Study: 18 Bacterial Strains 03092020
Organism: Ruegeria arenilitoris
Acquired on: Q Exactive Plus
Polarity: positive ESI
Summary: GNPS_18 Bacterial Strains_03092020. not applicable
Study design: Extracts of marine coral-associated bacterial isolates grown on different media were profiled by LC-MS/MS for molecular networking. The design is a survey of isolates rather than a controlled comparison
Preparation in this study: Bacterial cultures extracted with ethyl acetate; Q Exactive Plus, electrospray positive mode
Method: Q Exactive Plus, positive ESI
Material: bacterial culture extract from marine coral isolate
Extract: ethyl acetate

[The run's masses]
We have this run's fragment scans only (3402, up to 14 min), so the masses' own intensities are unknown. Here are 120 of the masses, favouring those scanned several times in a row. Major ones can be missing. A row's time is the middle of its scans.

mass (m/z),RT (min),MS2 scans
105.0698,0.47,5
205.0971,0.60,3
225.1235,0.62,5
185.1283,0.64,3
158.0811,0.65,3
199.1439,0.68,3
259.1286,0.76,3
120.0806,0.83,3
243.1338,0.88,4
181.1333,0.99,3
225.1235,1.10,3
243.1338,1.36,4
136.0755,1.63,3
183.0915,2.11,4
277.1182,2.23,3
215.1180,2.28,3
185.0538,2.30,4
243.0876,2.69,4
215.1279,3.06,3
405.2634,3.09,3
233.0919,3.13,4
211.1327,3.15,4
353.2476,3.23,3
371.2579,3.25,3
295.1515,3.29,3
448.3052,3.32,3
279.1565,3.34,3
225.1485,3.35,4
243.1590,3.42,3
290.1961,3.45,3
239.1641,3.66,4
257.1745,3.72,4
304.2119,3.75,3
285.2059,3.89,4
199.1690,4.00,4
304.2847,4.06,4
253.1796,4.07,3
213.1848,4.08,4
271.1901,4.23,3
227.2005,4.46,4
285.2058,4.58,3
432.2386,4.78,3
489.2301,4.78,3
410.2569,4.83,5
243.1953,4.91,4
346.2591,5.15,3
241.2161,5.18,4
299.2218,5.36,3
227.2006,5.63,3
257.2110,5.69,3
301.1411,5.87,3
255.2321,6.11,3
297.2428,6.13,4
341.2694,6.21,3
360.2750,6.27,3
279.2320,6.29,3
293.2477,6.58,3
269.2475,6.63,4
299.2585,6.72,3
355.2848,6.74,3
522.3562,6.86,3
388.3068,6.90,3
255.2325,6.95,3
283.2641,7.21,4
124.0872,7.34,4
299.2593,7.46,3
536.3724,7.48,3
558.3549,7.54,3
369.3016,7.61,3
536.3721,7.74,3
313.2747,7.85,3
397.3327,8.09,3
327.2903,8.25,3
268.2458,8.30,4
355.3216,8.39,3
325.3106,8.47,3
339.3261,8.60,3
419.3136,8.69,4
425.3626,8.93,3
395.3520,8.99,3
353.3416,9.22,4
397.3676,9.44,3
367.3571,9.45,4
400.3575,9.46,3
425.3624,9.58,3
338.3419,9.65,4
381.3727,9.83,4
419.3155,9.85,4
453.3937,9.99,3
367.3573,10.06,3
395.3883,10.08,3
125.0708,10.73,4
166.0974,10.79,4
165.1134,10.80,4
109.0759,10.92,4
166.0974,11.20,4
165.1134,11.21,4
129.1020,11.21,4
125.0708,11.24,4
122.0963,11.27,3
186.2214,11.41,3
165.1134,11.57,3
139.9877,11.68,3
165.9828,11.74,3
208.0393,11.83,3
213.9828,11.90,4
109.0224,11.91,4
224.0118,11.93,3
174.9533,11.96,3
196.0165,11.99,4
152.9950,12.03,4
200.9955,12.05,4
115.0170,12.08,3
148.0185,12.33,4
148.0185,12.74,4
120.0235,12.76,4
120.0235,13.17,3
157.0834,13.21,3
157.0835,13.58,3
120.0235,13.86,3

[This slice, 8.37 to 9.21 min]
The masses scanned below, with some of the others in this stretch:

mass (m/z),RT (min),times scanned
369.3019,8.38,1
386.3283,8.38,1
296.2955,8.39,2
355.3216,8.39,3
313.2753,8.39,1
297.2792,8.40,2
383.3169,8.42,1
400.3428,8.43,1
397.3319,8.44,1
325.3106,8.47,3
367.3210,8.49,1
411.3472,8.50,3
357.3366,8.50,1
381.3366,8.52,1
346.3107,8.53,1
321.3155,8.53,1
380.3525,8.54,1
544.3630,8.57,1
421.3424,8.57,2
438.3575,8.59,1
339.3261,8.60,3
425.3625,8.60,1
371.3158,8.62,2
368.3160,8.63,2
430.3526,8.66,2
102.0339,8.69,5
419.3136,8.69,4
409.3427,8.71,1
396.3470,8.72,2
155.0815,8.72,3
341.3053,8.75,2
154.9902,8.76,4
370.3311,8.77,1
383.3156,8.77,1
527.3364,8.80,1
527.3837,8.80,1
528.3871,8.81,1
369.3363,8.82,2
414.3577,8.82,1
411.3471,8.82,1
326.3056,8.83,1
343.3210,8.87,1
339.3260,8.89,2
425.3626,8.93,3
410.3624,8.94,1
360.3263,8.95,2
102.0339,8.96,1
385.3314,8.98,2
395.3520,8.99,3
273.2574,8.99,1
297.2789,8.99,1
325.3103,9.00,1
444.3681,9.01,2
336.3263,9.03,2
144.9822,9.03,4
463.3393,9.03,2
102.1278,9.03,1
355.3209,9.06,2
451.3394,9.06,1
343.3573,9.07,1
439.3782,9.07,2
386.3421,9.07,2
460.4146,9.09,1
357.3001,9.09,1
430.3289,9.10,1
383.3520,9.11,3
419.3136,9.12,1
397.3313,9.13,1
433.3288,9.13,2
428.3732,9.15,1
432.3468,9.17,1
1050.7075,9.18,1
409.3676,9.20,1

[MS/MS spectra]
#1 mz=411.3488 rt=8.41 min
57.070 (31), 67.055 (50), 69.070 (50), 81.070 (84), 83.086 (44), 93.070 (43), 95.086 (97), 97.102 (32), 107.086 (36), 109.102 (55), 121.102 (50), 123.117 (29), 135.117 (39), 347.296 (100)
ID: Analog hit: MG 24:1 | [M+H]+ | delta -30.0470 | -C2H6. (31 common, 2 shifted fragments) Formula C25H46O4, [M+H]+. Treat the relationship as a lead only.
Peak formulas, by exact mass: 57.070 C4H9+; 67.055 C5H7+; 69.070 C5H9+; 81.070 C6H9+; 83.086 C6H11+; 93.070 C7H9+; 95.086 C7H11+; 97.102 C7H13+; 107.086 C8H11+; 109.102 C8H13+; 121.102 C9H13+; 123.117 C9H15+; 135.117 C10H15+

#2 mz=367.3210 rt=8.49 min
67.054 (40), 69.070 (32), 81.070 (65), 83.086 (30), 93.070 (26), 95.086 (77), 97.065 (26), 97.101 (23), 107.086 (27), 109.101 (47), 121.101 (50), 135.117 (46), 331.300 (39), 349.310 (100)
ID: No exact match. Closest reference: FA 22:1 ([M+H]+ 339.3258), shifted by +27.9949 (+CO). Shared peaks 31, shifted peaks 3. Likely C23H42O3, observed as [M+H]+. The scaffold is a hypothesis.
Peak formulas, by exact mass: 67.054 C5H7+; 69.070 C5H9+; 81.070 C6H9+; 83.086 C6H11+; 93.070 C7H9+; 95.086 C7H11+; 97.065 C6H9O+; 97.101 C7H13+; 107.086 C8H11+; 109.101 C8H13+; 121.101 C9H13+; 135.117 C10H15+; 331.300 C23H39O+ (loss of 2 H2O); 349.310 C23H41O2+ (loss of H2O)

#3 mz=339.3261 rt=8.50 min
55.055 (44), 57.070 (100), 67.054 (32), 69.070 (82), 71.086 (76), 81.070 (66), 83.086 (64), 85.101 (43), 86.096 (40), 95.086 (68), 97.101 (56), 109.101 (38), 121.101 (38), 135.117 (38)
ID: FA 22:1, C22H42O2, [M+H]+ (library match).
Peak formulas, by exact mass: 55.055 C4H7+; 57.070 C4H9+; 67.054 C5H7+; 69.070 C5H9+; 71.086 C5H11+; 81.070 C6H9+; 83.086 C6H11+; 85.101 C6H13+; 95.086 C7H11+; 97.101 C7H13+; 109.101 C8H13+; 121.101 C9H13+; 135.117 C10H15+

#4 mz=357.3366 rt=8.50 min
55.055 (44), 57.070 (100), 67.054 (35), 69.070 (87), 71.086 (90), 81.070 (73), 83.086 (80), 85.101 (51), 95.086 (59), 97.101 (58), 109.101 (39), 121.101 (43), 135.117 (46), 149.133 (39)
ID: Ion C22H45O3+, likely [M+H]+ of C22H44O3; structure open. (p = 0.99). Class: Fatty Acyls.
Peak formulas, by exact mass: 55.055 C4H7+; 57.070 C4H9+; 67.054 C5H7+; 69.070 C5H9+; 71.086 C5H11+; 81.070 C6H9+; 83.086 C6H11+; 85.101 C6H13+; 95.086 C7H11+; 97.101 C7H13+; 109.101 C8H13+; 121.101 C9H13+; 135.117 C10H15+; 149.133 C11H17+

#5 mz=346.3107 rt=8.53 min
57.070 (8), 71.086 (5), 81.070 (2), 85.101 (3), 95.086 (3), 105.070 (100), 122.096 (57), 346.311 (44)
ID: Ion C23H40NO+, likely [M+H]+ of C23H39NO; structure open. (p = 0.99). Class: Fatty Acyls.
Structure candidates for C23H39NO [M+H]+, most likely first: 0.05 N-(2-phenylethyl)pentadecanamide, CCCCCCCCCCCCCCC(=O)NCCc1ccccc1; 0.95 something else
Peak formulas, by exact mass: 57.070 C4H9+; 71.086 C5H11+; 105.070 C8H9+; 122.096 C8H12N+; 346.311 C23H40NO+ (precursor)

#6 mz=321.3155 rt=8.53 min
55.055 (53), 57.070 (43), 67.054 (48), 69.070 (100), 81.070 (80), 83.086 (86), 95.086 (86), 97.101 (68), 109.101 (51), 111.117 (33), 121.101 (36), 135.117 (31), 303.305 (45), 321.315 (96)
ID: Appears at about the same time as scan 3, and the two masses fit one molecule, C22H42O2, as [M+H]+ there and [M+H-H2O]+ here. That would make the ion C22H41O+.
Peak formulas, by exact mass: 55.055 C4H7+; 57.070 C4H9+; 67.054 C5H7+; 69.070 C5H9+; 81.070 C6H9+; 83.086 C6H11+; 95.086 C7H11+; 97.101 C7H13+; 109.101 C8H13+; 111.117 C8H15+; 121.101 C9H13+; 135.117 C10H15+ (loss of C12H26O); 303.305 C22H39+ (loss of H2O); 321.315 C22H41O+ (precursor)

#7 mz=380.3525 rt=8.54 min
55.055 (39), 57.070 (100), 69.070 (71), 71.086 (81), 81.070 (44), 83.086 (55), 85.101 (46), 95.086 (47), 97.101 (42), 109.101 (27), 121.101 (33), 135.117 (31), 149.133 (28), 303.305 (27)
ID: Level 3: related to FA 22:1 amide, with +C2H2O (+42.0106 Da). (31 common, 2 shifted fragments) That gives C24H45NO2 ([M+H]+). Probably an acetyl group added; the site is not known. The scaffold is a hypothesis.
Peak formulas, by exact mass: 55.055 C4H7+; 57.070 C4H9+; 69.070 C5H9+; 71.086 C5H11+; 81.070 C6H9+; 83.086 C6H11+; 85.101 C6H13+; 95.086 C7H11+; 97.101 C7H13+; 109.101 C8H13+; 121.101 C9H13+; 135.117 C10H15+; 149.133 C11H17+; 303.305 C22H39+ (loss of C2H7NO2)

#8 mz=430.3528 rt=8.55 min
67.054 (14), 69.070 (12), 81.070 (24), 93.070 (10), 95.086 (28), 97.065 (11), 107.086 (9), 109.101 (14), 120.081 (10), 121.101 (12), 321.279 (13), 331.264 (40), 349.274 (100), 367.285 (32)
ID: Ion C24H48NO5+, likely [M+NH4]+ of C24H44O5; structure open. (p = 0.97).
Structure candidates for C24H44O5 [M+NH4]+, most likely first: 0.17 CCCCCCCCCCCCCCCCC1(OC)C=CC(CC(=O)OC)OO1; 0.83 something else
Peak formulas, by exact mass: 67.054 C5H7+; 69.070 C5H9+; 81.070 C6H9+; 93.070 C7H9+; 95.086 C7H11+; 97.065 C6H9O+; 107.086 C8H11+; 109.101 C8H13+; 121.101 C9H13+; 321.279 C21H37O2+; 331.264 C22H35O2+; 349.274 C22H37O3+; 367.285 C22H39O4+

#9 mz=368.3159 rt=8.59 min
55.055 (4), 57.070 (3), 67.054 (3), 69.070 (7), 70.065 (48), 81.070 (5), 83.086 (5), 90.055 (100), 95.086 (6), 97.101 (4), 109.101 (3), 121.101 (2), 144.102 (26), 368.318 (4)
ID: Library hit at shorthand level: FA 19:1 amide of alanine | C22H41NO3 | [M+H]+.
Peak formulas, by exact mass: 55.055 C4H7+; 57.070 C4H9+; 67.054 C5H7+; 69.070 C5H9+; 70.065 C4H8N+; 81.070 C6H9+; 83.086 C6H11+; 90.055 C3H8NO2+; 95.086 C7H11+; 97.101 C7H13+; 109.101 C8H13+; 121.101 C9H13+; 144.102 C7H14NO2+; 368.318 C22H42NO3+ (precursor)

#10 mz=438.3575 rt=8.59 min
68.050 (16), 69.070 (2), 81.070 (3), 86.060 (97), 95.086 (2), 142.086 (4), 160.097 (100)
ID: Ion C26H48NO4+, likely [M+H]+ of C26H47NO4; structure open. (p = 0.71).
Structure candidates for C26H47NO4 [M+H]+, most likely first: 0.16 CCCCCCCCC=CCCCCCCCCC(=O)N1CC(O)CC1C(=O)OCC (in silico); 0.84 something else
Peak formulas, by exact mass: 68.050 C4H6N+; 86.060 C4H8NO+; 160.097 C7H14NO3+

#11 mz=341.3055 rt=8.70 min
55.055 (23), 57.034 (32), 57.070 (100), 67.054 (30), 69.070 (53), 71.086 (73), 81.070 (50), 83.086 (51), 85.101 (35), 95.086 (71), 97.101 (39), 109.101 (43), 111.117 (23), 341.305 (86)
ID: The ion is C21H41O3+. (p = 1.00).
Peak formulas, by exact mass: 55.055 C4H7+; 57.034 C3H5O+; 57.070 C4H9+; 67.054 C5H7+; 69.070 C5H9+; 71.086 C5H11+; 81.070 C6H9+; 83.086 C6H11+; 85.101 C6H13+; 95.086 C7H11+; 97.101 C7H13+; 109.101 C8H13+; 111.117 C8H15+; 341.305 C21H41O3+ (precursor)

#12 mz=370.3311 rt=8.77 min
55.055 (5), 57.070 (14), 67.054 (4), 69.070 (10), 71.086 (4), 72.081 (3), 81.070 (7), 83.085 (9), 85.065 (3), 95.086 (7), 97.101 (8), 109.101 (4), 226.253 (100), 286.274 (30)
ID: Ion C22H44NO3+, likely [M+H]+ of C22H43NO3; structure open. (p = 0.97).
Peak formulas, by exact mass: 55.055 C4H7+; 57.070 C4H9+; 67.054 C5H7+; 69.070 C5H9+; 71.086 C5H11+; 81.070 C6H9+; 83.085 C6H11+; 95.086 C7H11+; 97.101 C7H13+; 109.101 C8H13+; 226.253 C15H32N+ (loss of C7H12O3); 286.274 C17H36NO2+ (loss of C5H8O)

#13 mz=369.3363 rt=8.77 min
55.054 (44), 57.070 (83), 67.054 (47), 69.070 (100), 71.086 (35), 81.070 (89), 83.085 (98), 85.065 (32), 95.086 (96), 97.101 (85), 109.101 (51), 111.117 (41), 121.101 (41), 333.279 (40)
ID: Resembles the [M+H]+ spectrum of FA 22:1 (m/z 339.3258); the precursor differs by +CH2O. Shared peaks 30, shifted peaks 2. Ion C23H45O3+, neutral C23H44O3.
Peak formulas, by exact mass: 55.054 C4H7+; 57.070 C4H9+; 67.054 C5H7+; 69.070 C5H9+; 71.086 C5H11+; 81.070 C6H9+; 83.085 C6H11+; 85.065 C5H9O+; 95.086 C7H11+; 97.101 C7H13+; 109.101 C8H13+; 111.117 C8H15+; 121.101 C9H13+

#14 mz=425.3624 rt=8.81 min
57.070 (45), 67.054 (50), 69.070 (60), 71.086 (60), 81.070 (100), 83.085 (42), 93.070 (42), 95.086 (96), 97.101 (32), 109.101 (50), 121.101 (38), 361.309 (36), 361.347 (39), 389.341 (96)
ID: Precursor loses 2 H2O to 389.341, CH2O2 + H2O to 361.347. Small ions: 121.101 C9H13+, 109.101 C8H13+, 97.101 C7H13+, 95.086 C7H11+, 93.070 C7H9+, 83.085 C6H11+, 81.070 C6H9+, 71.086 C5H11+, 69.070 C5H9+, 67.054 C5H7+, 57.070 C4H9+.

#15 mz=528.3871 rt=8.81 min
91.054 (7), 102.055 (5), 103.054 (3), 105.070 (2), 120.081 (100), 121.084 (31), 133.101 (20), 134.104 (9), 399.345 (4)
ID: Small ions: 133.101 C10H13+, 120.081 C8H10N+, 102.055 C4H8NO2+, 91.054 C7H7+. Often a marker: 120.081 (phenylalanine immonium); isomers are possible.

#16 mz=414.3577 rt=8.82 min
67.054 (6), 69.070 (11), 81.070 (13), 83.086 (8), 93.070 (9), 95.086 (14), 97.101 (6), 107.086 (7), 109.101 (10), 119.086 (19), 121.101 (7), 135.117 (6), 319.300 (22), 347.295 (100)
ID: Ion C24H48NO4+, likely [M+NH4]+ of C24H44O4; structure open. (p = 0.96).
Peak formulas, by exact mass: 67.054 C5H7+; 69.070 C5H9+; 81.070 C6H9+; 83.086 C6H11+; 93.070 C7H9+; 95.086 C7H11+; 97.101 C7H13+; 107.086 C8H11+; 109.101 C8H13+; 119.086 C9H11+; 121.101 C9H13+; 135.117 C10H15+; 319.300 C22H39O+; 347.295 C23H39O2+

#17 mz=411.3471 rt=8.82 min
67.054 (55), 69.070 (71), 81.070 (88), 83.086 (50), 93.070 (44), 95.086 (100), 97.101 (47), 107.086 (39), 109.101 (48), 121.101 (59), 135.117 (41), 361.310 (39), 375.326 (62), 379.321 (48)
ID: Level 3: related to MG 24:1, with -C2H6 (-30.0470 Da). (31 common, 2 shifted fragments) That gives C25H46O4 ([M+H]+). The link is tentative.
Peak formulas, by exact mass: 67.054 C5H7+; 69.070 C5H9+; 81.070 C6H9+; 83.086 C6H11+; 93.070 C7H9+; 95.086 C7H11+; 97.101 C7H13+; 107.086 C8H11+; 109.101 C8H13+; 121.101 C9H13+; 135.117 C10H15+

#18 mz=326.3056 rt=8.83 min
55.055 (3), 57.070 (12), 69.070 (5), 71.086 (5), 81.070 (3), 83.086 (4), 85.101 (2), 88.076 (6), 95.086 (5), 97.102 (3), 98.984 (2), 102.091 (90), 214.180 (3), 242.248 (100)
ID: Ion C20H40NO2+, likely [M+H]+ of C20H39NO2; structure open. (p = 0.82).
Peak formulas, by exact mass: 57.070 C4H9+; 69.070 C5H9+; 71.086 C5H11+; 88.076 C4H10NO+; 95.086 C7H11+; 102.091 C5H12NO+; 242.248 C15H32NO+ (loss of C5H8O)

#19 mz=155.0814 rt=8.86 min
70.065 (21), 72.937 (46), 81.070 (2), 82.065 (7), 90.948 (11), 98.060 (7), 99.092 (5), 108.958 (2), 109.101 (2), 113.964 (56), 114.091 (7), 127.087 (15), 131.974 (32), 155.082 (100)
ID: The ion is C7H11N2O2+.

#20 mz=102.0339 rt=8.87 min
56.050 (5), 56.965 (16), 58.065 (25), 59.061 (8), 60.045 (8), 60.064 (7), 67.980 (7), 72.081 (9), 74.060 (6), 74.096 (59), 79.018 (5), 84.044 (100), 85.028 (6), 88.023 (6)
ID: Unassigned.

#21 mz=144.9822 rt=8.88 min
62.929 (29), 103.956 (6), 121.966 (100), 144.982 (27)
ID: Reads as inorganic or metal-containing ion. (p = 0.80)

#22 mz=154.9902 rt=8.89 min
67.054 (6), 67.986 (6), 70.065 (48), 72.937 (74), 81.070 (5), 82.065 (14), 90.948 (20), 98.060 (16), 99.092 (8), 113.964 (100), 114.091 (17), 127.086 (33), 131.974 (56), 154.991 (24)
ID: Probably not a sample metabolite as such: iron adduct ion, FeC4H7N2O+. (p = 0.95)

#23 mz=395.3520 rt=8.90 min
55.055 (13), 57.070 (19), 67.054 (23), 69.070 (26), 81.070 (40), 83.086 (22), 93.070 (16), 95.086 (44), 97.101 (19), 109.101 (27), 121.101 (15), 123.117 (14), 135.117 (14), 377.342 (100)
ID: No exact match. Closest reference: FA 22:1 ([M+H]+ 339.3258), shifted by +56.0262 (+C3H4O). (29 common, 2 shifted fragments) Formula C25H46O3, [M+H]+. Treat the relationship as a lead only.
Peak formulas, by exact mass: 55.055 C4H7+; 57.070 C4H9+; 67.054 C5H7+; 69.070 C5H9+; 81.070 C6H9+; 83.086 C6H11+; 93.070 C7H9+; 95.086 C7H11+; 97.101 C7H13+; 109.101 C8H13+; 121.101 C9H13+; 123.117 C9H15+; 135.117 C10H15+; 377.342 C25H45O2+ (loss of H2O)

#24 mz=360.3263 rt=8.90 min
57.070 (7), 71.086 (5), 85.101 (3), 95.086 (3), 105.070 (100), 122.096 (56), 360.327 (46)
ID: Ion C24H42NO+, likely [M+H]+ of C24H41NO; structure open. (p = 0.99). Class: Fatty Acyls.
Peak formulas, by exact mass: 57.070 C4H9+; 71.086 C5H11+; 105.070 C8H9+; 122.096 C8H12N+; 360.327 C24H42NO+ (precursor)

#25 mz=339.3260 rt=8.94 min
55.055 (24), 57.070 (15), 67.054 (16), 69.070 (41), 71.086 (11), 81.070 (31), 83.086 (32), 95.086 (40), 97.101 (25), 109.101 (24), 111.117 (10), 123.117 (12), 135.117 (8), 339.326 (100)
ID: Ion C22H43O2+, likely [M+H-H2O]+ of C22H44O3; structure open. (p = 0.81). Class: Fatty Acyls.
Peak formulas, by exact mass: 55.055 C4H7+; 57.070 C4H9+; 67.054 C5H7+; 69.070 C5H9+; 71.086 C5H11+; 81.070 C6H9+; 83.086 C6H11+; 95.086 C7H11+; 97.101 C7H13+; 109.101 C8H13+; 111.117 C8H15+; 123.117 C9H15+; 135.117 C10H15+; 339.326 C22H43O2+ (precursor)

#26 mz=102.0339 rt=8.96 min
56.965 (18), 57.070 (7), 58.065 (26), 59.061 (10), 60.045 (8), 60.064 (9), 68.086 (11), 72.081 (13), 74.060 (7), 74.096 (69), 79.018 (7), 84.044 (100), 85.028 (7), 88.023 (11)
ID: No annotation.

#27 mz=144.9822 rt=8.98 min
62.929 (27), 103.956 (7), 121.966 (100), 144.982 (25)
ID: Reads as inorganic or metal-containing ion. (p = 0.80)

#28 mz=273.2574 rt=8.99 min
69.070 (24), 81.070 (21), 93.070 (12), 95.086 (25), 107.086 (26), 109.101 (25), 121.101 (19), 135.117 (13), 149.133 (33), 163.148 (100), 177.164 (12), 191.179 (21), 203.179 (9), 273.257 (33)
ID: The ion is C20H33+. (p = 1.00).
Peak formulas, by exact mass: 69.070 C5H9+; 81.070 C6H9+ (loss of C14H24); 93.070 C7H9+ (loss of C13H24); 95.086 C7H11+ (loss of C13H22); 107.086 C8H11+ (loss of C12H22); 109.101 C8H13+ (loss of C12H20); 121.101 C9H13+ (loss of C11H20); 135.117 C10H15+ (loss of C10H18); 149.133 C11H17+ (loss of C9H16); 163.148 C12H19+ (loss of C8H14); 177.164 C13H21+ (loss of C7H12); 191.179 C14H23+ (loss of C6H10); 203.179 C15H23+ (loss of C5H10); 273.257 C20H33+ (precursor)

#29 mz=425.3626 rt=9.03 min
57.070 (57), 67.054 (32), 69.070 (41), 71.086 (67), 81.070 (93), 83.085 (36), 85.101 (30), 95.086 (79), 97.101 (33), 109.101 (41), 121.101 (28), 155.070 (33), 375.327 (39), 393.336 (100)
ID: Precursor loses CH4O to 393.336. Small ions: 155.070 C8H11O3+, 121.101 C9H13+, 109.101 C8H13+, 97.101 C7H13+, 95.086 C7H11+, 85.101 C6H13+, 83.085 C6H11+, 81.070 C6H9+, 71.086 C5H11+, 69.070 C5H9+, 67.054 C5H7+, 57.070 C4H9+.

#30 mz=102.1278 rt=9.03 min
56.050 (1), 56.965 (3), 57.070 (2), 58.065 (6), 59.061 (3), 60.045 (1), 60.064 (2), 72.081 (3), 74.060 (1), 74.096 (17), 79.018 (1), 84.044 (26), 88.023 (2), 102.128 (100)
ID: The ion is C6H16N+.

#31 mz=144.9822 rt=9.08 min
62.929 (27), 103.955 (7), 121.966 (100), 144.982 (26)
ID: Reads as inorganic or metal-containing ion. (p = 0.80)

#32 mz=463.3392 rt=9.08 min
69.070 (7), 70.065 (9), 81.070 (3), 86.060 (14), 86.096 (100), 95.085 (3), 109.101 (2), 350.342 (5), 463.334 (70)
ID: Small ions: 86.096 C5H12N+, 86.060 C4H8NO+, 70.065 C4H8N+, 69.070 C5H9+. Often a marker: 86.096 (leucine or isoleucine immonium); isomers are possible.

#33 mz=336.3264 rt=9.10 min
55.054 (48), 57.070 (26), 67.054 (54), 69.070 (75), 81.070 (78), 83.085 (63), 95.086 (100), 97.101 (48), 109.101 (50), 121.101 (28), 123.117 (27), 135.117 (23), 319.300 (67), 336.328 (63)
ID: Tentatively the lipid FA 22:2 amide (C22H41NO, [M+H]+). (p = 0.61).
Peak formulas, by exact mass: 55.054 C4H7+; 57.070 C4H9+; 67.054 C5H7+; 69.070 C5H9+; 81.070 C6H9+; 83.085 C6H11+; 95.086 C7H11+; 97.101 C7H13+; 109.101 C8H13+; 121.101 C9H13+; 123.117 C9H15+; 135.117 C10H15+; 319.300 C22H39O+ (loss of NH3); 336.328 C22H42NO+ (precursor)

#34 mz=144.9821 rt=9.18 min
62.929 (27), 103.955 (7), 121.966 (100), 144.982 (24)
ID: Reads as inorganic or metal-containing ion. (p = 0.80)

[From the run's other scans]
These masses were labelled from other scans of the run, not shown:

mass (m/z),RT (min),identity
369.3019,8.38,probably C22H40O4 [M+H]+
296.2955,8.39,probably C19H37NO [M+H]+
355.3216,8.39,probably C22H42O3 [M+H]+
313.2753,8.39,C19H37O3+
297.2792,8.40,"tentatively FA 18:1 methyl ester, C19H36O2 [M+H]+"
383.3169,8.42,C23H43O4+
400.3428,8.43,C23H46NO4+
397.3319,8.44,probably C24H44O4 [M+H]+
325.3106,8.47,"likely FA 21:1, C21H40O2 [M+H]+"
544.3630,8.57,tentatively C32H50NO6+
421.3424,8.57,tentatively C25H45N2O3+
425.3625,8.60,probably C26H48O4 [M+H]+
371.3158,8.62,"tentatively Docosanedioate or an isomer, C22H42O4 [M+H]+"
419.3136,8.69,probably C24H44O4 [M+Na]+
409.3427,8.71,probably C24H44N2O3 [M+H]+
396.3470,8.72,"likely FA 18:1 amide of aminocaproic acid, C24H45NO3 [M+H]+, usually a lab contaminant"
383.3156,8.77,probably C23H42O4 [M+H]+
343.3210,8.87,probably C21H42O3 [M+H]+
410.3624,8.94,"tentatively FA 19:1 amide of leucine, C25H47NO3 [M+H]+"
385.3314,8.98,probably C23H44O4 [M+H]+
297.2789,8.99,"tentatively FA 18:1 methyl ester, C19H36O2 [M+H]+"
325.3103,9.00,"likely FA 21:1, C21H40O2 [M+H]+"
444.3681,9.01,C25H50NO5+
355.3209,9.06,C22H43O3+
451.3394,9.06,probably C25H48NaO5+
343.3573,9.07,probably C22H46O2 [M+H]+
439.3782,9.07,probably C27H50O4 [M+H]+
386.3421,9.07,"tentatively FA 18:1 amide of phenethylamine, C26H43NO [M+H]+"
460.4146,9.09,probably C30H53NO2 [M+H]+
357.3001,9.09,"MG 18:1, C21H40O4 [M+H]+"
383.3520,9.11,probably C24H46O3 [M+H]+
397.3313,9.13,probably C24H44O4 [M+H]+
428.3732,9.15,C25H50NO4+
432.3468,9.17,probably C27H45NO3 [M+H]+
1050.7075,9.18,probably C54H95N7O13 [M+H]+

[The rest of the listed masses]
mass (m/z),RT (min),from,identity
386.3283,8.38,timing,probably [M+NH4]+ of the molecule that gives 369.3019 (C22H40O4)
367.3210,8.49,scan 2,probably C23H42O3 [M+H]+
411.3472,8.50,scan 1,probably C25H46O4 [M+H]+
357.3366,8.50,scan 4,probably C22H44O3 [M+H]+
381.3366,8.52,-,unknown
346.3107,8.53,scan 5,probably C23H39NO [M+H]+
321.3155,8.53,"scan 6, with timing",probably [M+H-H2O]+ of the molecule that gives 339.3261 (putatively FA 22:1)
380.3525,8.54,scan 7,probably C24H45NO2 [M+H]+
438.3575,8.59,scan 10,probably C26H47NO4 [M+H]+
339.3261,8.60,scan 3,"putatively FA 22:1, C22H42O2 [M+H]+"
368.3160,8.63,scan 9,"putatively FA 19:1 amide of alanine, C22H41NO3 [M+H]+"
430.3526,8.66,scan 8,probably C24H44O5 [M+NH4]+
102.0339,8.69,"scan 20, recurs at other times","unknown (perhaps background, or a peak's tail)"
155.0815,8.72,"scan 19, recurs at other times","probably C7H11N2O2+ (perhaps background, or a peak's tail)"
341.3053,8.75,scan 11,C21H41O3+
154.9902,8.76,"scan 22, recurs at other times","probably an iron adduct ion (perhaps background, or a peak's tail)"
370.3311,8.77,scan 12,probably C22H43NO3 [M+H]+
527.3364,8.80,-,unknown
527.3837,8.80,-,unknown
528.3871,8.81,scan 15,unknown
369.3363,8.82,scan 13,probably C23H44O3 [M+H]+
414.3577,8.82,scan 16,probably C24H44O4 [M+NH4]+
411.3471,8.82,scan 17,probably C25H46O4 [M+H]+
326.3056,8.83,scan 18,probably C20H39NO2 [M+H]+
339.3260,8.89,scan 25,probably C22H44O3 [M+H-H2O]+
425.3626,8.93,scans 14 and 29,unknown
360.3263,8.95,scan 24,probably C24H41NO [M+H]+
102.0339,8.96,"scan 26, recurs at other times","unknown (perhaps background, or a peak's tail)"
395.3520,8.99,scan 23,probably C25H46O3 [M+H]+
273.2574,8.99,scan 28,C20H33+
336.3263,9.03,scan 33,"tentatively FA 22:2 amide, C22H41NO [M+H]+, usually a lab contaminant"
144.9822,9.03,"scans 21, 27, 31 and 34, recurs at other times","probably an inorganic or metal-containing ion (perhaps background, or a peak's tail)"
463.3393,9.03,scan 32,unknown
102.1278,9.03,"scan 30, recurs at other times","probably C6H16N+ (perhaps background, or a peak's tail)"
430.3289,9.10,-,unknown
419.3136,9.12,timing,probably [M+Na]+ of the molecule that gives 397.3313 (C24H44O4)
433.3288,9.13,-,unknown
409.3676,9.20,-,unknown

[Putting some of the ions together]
- At 8.38 min, 2 masses probably come from one molecule, C22H40O4: 369.3019 [M+H]+ and 386.3283 [M+NH4]+.
- At 8.60 min, 2 masses probably come from one molecule, putatively FA 22:1 (C22H42O2): 339.3261 [M+H]+ and 321.3155 [M+H-H2O]+.
- At 9.13 min, 2 masses probably come from one molecule, C24H44O4: 397.3313 [M+H]+ and 419.3136 [M+Na]+.